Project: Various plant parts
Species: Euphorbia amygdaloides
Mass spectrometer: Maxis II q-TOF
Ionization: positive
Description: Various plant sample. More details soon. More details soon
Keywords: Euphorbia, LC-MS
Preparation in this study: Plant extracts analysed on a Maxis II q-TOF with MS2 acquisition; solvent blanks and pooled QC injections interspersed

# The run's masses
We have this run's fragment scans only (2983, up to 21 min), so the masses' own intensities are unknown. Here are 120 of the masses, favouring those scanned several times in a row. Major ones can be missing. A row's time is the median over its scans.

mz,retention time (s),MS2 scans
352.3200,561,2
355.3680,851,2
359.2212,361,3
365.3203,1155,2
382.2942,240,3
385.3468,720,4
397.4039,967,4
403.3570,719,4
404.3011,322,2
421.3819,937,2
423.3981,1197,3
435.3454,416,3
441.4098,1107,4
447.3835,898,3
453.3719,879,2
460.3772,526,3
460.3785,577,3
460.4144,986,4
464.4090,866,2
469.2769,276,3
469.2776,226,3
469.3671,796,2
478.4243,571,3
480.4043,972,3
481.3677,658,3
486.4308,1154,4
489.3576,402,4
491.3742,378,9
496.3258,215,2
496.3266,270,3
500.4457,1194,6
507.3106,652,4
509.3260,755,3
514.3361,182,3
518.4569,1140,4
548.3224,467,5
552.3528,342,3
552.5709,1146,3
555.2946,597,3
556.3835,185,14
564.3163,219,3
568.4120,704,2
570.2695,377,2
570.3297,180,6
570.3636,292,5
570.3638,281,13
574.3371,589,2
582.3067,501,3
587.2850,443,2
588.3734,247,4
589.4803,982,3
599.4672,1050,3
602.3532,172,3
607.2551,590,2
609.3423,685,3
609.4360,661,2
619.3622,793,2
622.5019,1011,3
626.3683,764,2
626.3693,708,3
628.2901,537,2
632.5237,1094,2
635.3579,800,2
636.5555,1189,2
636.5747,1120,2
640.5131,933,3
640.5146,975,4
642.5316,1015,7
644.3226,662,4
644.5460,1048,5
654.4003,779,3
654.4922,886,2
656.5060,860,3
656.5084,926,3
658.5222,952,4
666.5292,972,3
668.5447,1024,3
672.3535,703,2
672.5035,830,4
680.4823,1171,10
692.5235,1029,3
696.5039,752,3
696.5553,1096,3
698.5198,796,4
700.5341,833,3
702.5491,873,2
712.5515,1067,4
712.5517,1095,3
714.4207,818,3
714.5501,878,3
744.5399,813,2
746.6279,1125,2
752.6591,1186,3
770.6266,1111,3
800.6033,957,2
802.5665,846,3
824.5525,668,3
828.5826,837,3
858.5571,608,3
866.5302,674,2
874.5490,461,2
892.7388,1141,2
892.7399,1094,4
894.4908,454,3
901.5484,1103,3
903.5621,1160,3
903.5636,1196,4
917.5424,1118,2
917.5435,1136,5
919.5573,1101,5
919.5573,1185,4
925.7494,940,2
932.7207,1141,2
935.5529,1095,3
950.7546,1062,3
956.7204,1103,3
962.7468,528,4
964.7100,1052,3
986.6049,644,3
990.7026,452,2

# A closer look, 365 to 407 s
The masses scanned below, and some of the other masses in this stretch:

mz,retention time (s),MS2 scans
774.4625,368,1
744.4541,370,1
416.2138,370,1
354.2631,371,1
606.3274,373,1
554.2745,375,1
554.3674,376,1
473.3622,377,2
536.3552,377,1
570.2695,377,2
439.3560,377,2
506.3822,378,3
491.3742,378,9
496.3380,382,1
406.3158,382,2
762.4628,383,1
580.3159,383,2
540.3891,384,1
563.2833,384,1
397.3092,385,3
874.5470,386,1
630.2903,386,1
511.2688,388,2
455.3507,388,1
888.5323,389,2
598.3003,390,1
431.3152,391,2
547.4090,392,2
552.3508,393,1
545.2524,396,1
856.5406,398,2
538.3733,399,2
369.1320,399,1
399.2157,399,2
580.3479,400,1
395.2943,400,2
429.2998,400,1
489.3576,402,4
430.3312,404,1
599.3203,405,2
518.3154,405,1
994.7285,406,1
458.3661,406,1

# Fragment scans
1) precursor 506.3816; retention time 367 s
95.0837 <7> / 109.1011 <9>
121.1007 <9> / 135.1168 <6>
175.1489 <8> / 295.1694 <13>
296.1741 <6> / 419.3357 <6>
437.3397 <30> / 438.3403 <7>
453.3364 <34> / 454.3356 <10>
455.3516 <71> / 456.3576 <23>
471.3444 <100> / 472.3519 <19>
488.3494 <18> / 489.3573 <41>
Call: Tentative composition C30H52NO5+.

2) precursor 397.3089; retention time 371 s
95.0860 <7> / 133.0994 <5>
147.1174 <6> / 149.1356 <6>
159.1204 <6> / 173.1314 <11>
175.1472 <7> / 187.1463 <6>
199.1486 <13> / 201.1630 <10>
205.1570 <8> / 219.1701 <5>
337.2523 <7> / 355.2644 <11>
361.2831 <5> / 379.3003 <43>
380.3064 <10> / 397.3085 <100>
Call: Tentative composition C27H41O2+. This scan alone may not settle the call.

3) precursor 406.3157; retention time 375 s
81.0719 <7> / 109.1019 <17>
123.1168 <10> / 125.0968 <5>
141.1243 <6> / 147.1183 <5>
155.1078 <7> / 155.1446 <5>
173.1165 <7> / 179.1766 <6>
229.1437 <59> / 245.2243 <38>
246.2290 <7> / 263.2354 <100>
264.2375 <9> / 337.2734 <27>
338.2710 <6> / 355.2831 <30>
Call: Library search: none. No confident formula. Small ions: 173.1165 C9H17O3+, 123.1168 C9H15+.

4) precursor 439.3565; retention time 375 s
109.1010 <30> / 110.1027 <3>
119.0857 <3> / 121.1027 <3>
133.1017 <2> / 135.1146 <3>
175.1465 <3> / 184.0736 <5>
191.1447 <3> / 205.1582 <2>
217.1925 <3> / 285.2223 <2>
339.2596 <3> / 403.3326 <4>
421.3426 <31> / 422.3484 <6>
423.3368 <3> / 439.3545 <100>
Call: Ion formula C30H47O2+; adduct and structure open. Confidence 0.98.
Assigned peaks:
- 109.1010: C8H13+
- 119.0857: C9H11+
- 175.1465: C13H19+
- 205.1582: C14H21O+
- 403.3326: C30H43+
- 421.3426: C30H45O+
- 439.3545: precursor

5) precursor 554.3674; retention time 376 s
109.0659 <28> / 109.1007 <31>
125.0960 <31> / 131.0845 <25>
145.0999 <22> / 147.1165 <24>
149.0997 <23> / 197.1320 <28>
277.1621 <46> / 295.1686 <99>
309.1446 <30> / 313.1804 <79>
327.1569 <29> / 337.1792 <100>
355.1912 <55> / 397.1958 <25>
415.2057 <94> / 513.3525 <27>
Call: Tentative composition C30H52NO8+. Much of the strong signal is not assigned to this ion.

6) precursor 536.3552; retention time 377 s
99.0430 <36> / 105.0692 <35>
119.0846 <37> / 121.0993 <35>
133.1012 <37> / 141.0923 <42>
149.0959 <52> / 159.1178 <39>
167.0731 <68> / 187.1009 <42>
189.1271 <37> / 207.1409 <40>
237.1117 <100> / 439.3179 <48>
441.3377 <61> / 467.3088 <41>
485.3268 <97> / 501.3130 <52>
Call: Tentative composition C30H50NO7+. This scan alone may not settle the call.

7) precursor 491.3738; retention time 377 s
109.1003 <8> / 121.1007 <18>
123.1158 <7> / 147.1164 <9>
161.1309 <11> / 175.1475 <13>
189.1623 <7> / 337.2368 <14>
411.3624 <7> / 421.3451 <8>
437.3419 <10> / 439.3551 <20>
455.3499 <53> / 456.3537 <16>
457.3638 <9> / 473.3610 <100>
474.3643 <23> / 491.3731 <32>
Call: Tentative composition C30H51O5+. Confidence 0.76.
Assigned peaks:
- 109.1003: C8H13+
- 123.1158: C9H15+
- 147.1164: C11H15+
- 175.1475: C13H19+
- 189.1623: C14H21+
- 337.2368: C20H33O4+
- 455.3499: C30H47O3+
- 473.3610: C30H49O4+
- 491.3731: precursor

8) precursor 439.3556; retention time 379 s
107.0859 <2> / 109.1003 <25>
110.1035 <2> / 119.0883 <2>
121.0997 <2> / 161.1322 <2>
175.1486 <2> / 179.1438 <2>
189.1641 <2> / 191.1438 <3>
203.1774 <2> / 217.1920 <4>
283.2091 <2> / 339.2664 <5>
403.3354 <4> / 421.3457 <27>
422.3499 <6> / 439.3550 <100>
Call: Ion formula C30H47O2+; adduct and structure open. Confidence 1.00.
Assigned peaks:
- 107.0859: C8H11+
- 109.1003: C8H13+
- 203.1774: C15H23+
- 339.2664: C24H35O+
- 403.3354: C30H43+
- 421.3457: C30H45O+
- 439.3550: precursor

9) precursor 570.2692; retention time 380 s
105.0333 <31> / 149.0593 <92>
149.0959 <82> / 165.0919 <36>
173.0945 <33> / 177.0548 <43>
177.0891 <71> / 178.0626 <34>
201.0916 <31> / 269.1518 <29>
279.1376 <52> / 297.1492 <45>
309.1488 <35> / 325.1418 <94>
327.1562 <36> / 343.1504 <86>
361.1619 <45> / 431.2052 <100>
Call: Tentative composition C31H40NO9+. Confidence 0.66.
Assigned peaks:
- 105.0333: C7H5O+
- 149.0593: C9H9O2+
- 149.0959: C10H13O+
- 173.0945: C12H13O+
- 177.0891: C11H13O2+
- 269.1518: C18H21O2+
- 279.1376: C19H19O2+
- 297.1492: C22H19N+•
- 309.1488: C23H19N+•
- 325.1418: C20H21O4+
- 327.1562: C20H23O4+
- 361.1619: C20H25O6+
- 431.2052: C24H31O7+

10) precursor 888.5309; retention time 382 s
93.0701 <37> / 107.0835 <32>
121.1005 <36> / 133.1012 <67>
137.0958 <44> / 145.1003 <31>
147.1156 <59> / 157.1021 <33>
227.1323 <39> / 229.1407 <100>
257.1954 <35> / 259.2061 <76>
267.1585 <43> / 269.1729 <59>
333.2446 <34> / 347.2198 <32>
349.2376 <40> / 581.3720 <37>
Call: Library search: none. No confident formula. Small ions: 147.1156 C11H15+, 145.1003 C11H13+, 137.0958 C9H13O+, 93.0701 C7H9+.

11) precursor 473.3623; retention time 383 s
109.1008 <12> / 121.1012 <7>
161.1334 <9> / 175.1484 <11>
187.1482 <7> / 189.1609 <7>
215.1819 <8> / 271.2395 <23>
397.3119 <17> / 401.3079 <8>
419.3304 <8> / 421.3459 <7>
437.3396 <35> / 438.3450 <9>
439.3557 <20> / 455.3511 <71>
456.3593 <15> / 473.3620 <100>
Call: Ion formula C30H49O4+; adduct and structure open. Confidence 1.00. Likely class: Prenol lipids.
Assigned peaks:
- 109.1008: C8H13+
- 271.2395: C20H31+
- 419.3304: C30H43O+
- 437.3396: C30H45O2+
- 455.3511: C30H47O3+
- 456.3593: C30H48O3+•
- 473.3620: precursor

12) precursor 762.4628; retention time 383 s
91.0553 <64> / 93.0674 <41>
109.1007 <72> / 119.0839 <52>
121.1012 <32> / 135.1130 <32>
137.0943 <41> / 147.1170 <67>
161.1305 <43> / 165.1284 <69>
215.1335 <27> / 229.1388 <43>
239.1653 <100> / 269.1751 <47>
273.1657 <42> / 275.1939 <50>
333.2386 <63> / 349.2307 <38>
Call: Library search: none. No confident formula. Small ions: 109.1007 C8H13+.

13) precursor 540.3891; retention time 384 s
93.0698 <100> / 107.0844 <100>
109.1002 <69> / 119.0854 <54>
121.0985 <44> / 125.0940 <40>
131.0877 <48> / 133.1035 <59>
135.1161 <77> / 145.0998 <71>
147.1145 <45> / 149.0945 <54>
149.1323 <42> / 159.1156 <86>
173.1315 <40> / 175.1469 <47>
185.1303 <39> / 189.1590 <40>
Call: Likely formula C30H50O7 ([M+NH4]+, ion C30H54NO7+). Confidence 0.88.
Assigned peaks:
- 93.0698: C7H9+
- 107.0844: C8H11+
- 109.1002: C8H13+
- 119.0854: C9H11+
- 135.1161: C10H15+
- 145.0998: C11H13+
- 149.0945: C10H13O+
- 149.1323: C11H17+
- 159.1156: C12H15+
- 173.1315: C13H17+
- 175.1469: C13H19+

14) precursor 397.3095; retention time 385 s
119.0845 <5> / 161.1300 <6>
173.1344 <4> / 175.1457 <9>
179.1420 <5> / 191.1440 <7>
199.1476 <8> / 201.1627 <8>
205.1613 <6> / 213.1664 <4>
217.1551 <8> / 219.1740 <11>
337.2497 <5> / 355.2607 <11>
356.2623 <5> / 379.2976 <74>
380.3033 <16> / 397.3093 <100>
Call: Ion formula C27H41O2+; adduct and structure open. Confidence 1.00.
Assigned peaks:
- 119.0845: C9H11+
- 179.1420: C12H19O+
- 199.1476: C15H19+
- 201.1627: C15H21+
- 219.1740: C15H23O+
- 337.2497: C24H33O+
- 355.2607: C24H35O2+
- 379.2976: C27H39O+
- 397.3093: precursor

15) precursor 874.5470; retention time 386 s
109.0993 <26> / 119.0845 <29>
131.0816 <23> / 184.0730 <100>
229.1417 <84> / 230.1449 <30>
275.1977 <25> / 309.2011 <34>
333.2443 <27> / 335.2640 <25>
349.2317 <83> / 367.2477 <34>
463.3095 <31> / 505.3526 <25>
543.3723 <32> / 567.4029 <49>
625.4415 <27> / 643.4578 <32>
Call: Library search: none. No confident formula. Small ions: 119.0845 C9H11+.

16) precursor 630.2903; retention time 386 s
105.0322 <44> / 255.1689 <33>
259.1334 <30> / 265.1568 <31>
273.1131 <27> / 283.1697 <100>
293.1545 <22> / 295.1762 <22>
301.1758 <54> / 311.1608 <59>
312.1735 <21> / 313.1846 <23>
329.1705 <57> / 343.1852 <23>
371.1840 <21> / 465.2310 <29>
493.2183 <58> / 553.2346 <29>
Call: Ion formula C33H44NO11+; adduct and structure open.

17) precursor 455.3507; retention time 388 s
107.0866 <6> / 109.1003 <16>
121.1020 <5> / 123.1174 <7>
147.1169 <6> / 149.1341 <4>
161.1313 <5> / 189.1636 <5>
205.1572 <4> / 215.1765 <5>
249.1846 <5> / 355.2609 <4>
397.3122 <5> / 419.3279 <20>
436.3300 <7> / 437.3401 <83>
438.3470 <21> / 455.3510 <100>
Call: Ion formula C30H47O3+; adduct and structure open. Confidence 1.00.
Assigned peaks:
- 109.1003: C8H13+
- 147.1169: C11H15+
- 189.1636: C14H21+
- 205.1572: C14H21O+
- 249.1846: C16H25O2+
- 355.2609: C24H35O2+
- 419.3279: C30H43O+
- 437.3401: C30H45O2+
- 438.3470: C30H46O2+•
- 455.3510: precursor

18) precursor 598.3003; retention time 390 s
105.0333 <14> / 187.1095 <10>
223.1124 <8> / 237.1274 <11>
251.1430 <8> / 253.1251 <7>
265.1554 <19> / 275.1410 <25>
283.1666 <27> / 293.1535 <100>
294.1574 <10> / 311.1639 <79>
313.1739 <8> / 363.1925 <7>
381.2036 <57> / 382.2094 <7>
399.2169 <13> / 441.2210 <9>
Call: Tentative composition C33H44NO9+. Confidence 0.74.
Assigned peaks:
- 105.0333: C7H5O+
- 275.1410: C20H19O+
- 283.1666: C19H23O2+
- 311.1639: C20H23O3+
- 363.1925: C24H27O3+
- 381.2036: C24H29O4+
- 399.2169: C27H29NO2+•

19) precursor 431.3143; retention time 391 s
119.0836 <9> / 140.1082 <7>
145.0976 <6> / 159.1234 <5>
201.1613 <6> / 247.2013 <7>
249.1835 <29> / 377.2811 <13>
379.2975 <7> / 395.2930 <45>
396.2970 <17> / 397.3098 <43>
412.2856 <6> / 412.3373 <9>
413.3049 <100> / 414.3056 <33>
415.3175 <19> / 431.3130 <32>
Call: Tentative composition C27H43O4+. This scan alone may not settle the call.

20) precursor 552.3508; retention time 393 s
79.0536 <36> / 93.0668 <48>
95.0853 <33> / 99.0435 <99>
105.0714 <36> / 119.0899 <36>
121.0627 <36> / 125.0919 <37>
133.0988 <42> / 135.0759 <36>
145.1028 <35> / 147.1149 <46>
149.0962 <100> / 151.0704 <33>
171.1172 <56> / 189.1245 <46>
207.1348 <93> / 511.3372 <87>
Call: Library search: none. No confident formula. Small ions: 99.0435 C5H7O2+, 95.0853 C7H11+, 79.0536 C6H7+.

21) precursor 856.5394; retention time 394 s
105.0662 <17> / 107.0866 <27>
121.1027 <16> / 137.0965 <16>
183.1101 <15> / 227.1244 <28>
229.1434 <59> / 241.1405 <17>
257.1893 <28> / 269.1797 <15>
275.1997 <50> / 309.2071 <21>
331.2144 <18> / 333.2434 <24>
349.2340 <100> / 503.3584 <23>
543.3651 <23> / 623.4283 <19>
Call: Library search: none. No confident formula.

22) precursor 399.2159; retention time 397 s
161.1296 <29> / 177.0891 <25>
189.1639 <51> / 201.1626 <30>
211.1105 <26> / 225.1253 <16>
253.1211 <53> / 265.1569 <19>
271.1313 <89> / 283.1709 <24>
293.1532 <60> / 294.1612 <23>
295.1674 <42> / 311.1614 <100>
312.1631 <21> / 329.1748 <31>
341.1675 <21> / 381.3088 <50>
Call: Ion formula C24H31O5+; adduct and structure open. Confidence 0.98.
Assigned peaks:
- 177.0891: C11H13O2+
- 201.1626: C15H21+
- 211.1105: C15H15O+
- 225.1253: C16H17O+
- 253.1211: C17H17O2+
- 265.1569: C19H21O+
- 271.1313: C17H19O3+
- 293.1532: C20H21O2+
- 294.1612: C20H22O2+•
- 295.1674: C20H23O2+
- 311.1614: C20H23O3+

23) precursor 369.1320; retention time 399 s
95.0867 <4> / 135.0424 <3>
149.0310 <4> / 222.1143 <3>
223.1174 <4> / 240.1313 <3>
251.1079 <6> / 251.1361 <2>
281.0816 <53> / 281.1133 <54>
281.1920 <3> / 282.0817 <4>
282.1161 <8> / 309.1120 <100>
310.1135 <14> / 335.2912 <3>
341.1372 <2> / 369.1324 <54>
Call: Tentative composition C21H21O6+.

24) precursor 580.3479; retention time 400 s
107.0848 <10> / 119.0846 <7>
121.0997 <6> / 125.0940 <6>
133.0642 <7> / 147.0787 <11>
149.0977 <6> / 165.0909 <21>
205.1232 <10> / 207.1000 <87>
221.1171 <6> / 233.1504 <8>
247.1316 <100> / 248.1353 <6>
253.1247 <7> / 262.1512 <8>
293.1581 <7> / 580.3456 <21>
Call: Tentative composition C31H50NO9+. Confidence 0.59.
Assigned peaks:
- 107.0848: C8H11+
- 119.0846: C9H11+
- 133.0642: C9H9O+
- 147.0787: C10H11O+
- 165.0909: C10H13O2+
- 207.1000: C12H15O3+
- 221.1171: C13H17O3+
- 247.1316: C15H19O3+
- 293.1581: C13H25O7+
- 580.3456: precursor

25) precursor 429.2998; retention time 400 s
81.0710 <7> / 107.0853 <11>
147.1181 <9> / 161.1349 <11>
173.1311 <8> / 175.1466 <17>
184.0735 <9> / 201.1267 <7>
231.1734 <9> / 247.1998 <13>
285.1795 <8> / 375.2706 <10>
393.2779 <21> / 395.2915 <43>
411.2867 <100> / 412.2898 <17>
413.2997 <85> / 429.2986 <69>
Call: Ion formula C27H41O4+; adduct and structure open.

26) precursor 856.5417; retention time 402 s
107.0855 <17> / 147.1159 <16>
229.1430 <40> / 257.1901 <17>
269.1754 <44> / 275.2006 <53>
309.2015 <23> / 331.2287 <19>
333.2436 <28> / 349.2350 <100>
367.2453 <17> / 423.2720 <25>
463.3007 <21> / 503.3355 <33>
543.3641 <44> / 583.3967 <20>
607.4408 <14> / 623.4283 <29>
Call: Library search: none. No confident formula. Small ions: 147.1159 C11H15+, 107.0855 C8H11+.

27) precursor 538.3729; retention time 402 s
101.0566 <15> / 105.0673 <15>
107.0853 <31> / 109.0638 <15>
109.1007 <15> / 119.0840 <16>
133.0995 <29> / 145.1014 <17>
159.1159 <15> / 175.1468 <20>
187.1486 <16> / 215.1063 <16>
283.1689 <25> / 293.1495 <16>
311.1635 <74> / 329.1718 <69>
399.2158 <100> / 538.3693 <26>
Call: Tentative composition C30H52NO7+. Much of the strong signal is not assigned to this ion.

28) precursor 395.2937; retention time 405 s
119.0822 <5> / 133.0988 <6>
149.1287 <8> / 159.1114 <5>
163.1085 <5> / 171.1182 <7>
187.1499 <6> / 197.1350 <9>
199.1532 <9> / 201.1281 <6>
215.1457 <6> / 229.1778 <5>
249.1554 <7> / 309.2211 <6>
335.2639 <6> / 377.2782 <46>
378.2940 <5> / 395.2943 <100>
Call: Tentative composition C27H39O2+.

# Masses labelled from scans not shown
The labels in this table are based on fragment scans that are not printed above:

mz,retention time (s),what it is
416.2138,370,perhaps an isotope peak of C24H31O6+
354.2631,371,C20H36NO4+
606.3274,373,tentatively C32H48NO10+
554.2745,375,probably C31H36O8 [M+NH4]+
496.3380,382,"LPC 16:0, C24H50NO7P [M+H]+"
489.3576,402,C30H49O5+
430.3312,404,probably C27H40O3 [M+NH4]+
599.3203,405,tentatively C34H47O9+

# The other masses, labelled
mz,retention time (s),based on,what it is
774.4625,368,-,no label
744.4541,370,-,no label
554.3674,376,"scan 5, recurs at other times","tentatively C30H52NO8+ (the spectrum may be mixed) (perhaps background, or a peak's tail)"
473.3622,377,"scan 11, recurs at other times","C30H49O4+ (perhaps background, or a peak's tail)"
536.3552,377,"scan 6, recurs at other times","tentatively C30H50NO7+ (perhaps background, or a peak's tail)"
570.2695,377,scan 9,tentatively C31H40NO9+
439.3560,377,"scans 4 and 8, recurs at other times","C30H47O2+ (perhaps background, or a peak's tail)"
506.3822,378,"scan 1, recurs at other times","tentatively C30H52NO5+ (perhaps background, or a peak's tail)"
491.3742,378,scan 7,tentatively C30H51O5+
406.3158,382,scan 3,no label
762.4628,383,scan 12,no label
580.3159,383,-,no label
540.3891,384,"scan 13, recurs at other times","probably C30H50O7 [M+NH4]+ (perhaps background, or a peak's tail)"
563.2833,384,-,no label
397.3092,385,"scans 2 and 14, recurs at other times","tentatively C27H41O2+ (perhaps background, or a peak's tail)"
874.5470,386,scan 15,no label
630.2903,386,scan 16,probably C33H44NO11+
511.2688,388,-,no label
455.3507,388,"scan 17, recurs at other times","C30H47O3+ (perhaps background, or a peak's tail)"
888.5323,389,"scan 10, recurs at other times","no label (perhaps background, or a peak's tail)"
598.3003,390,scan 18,tentatively C33H44NO9+
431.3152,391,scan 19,tentatively C27H43O4+
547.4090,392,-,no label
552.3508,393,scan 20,no label
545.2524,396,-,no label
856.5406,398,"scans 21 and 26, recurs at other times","no label (perhaps background, or a peak's tail)"
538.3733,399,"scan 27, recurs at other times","tentatively C30H52NO7+ (the spectrum may be mixed) (perhaps background, or a peak's tail)"
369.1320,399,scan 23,tentatively C21H21O6+
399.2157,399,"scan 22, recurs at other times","C24H31O5+ (perhaps background, or a peak's tail)"
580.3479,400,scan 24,tentatively C31H50NO9+
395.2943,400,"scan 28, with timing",probably [M+H-H2O]+ of the molecule that gives 430.3312 (C27H40O3)
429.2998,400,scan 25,probably C27H41O4+
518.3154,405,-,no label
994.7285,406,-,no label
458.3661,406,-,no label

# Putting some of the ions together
- At 404 s, 2 masses probably come from one molecule, C27H40O3: 430.3312 [M+NH4]+ and 395.2943 [M+H-H2O]+.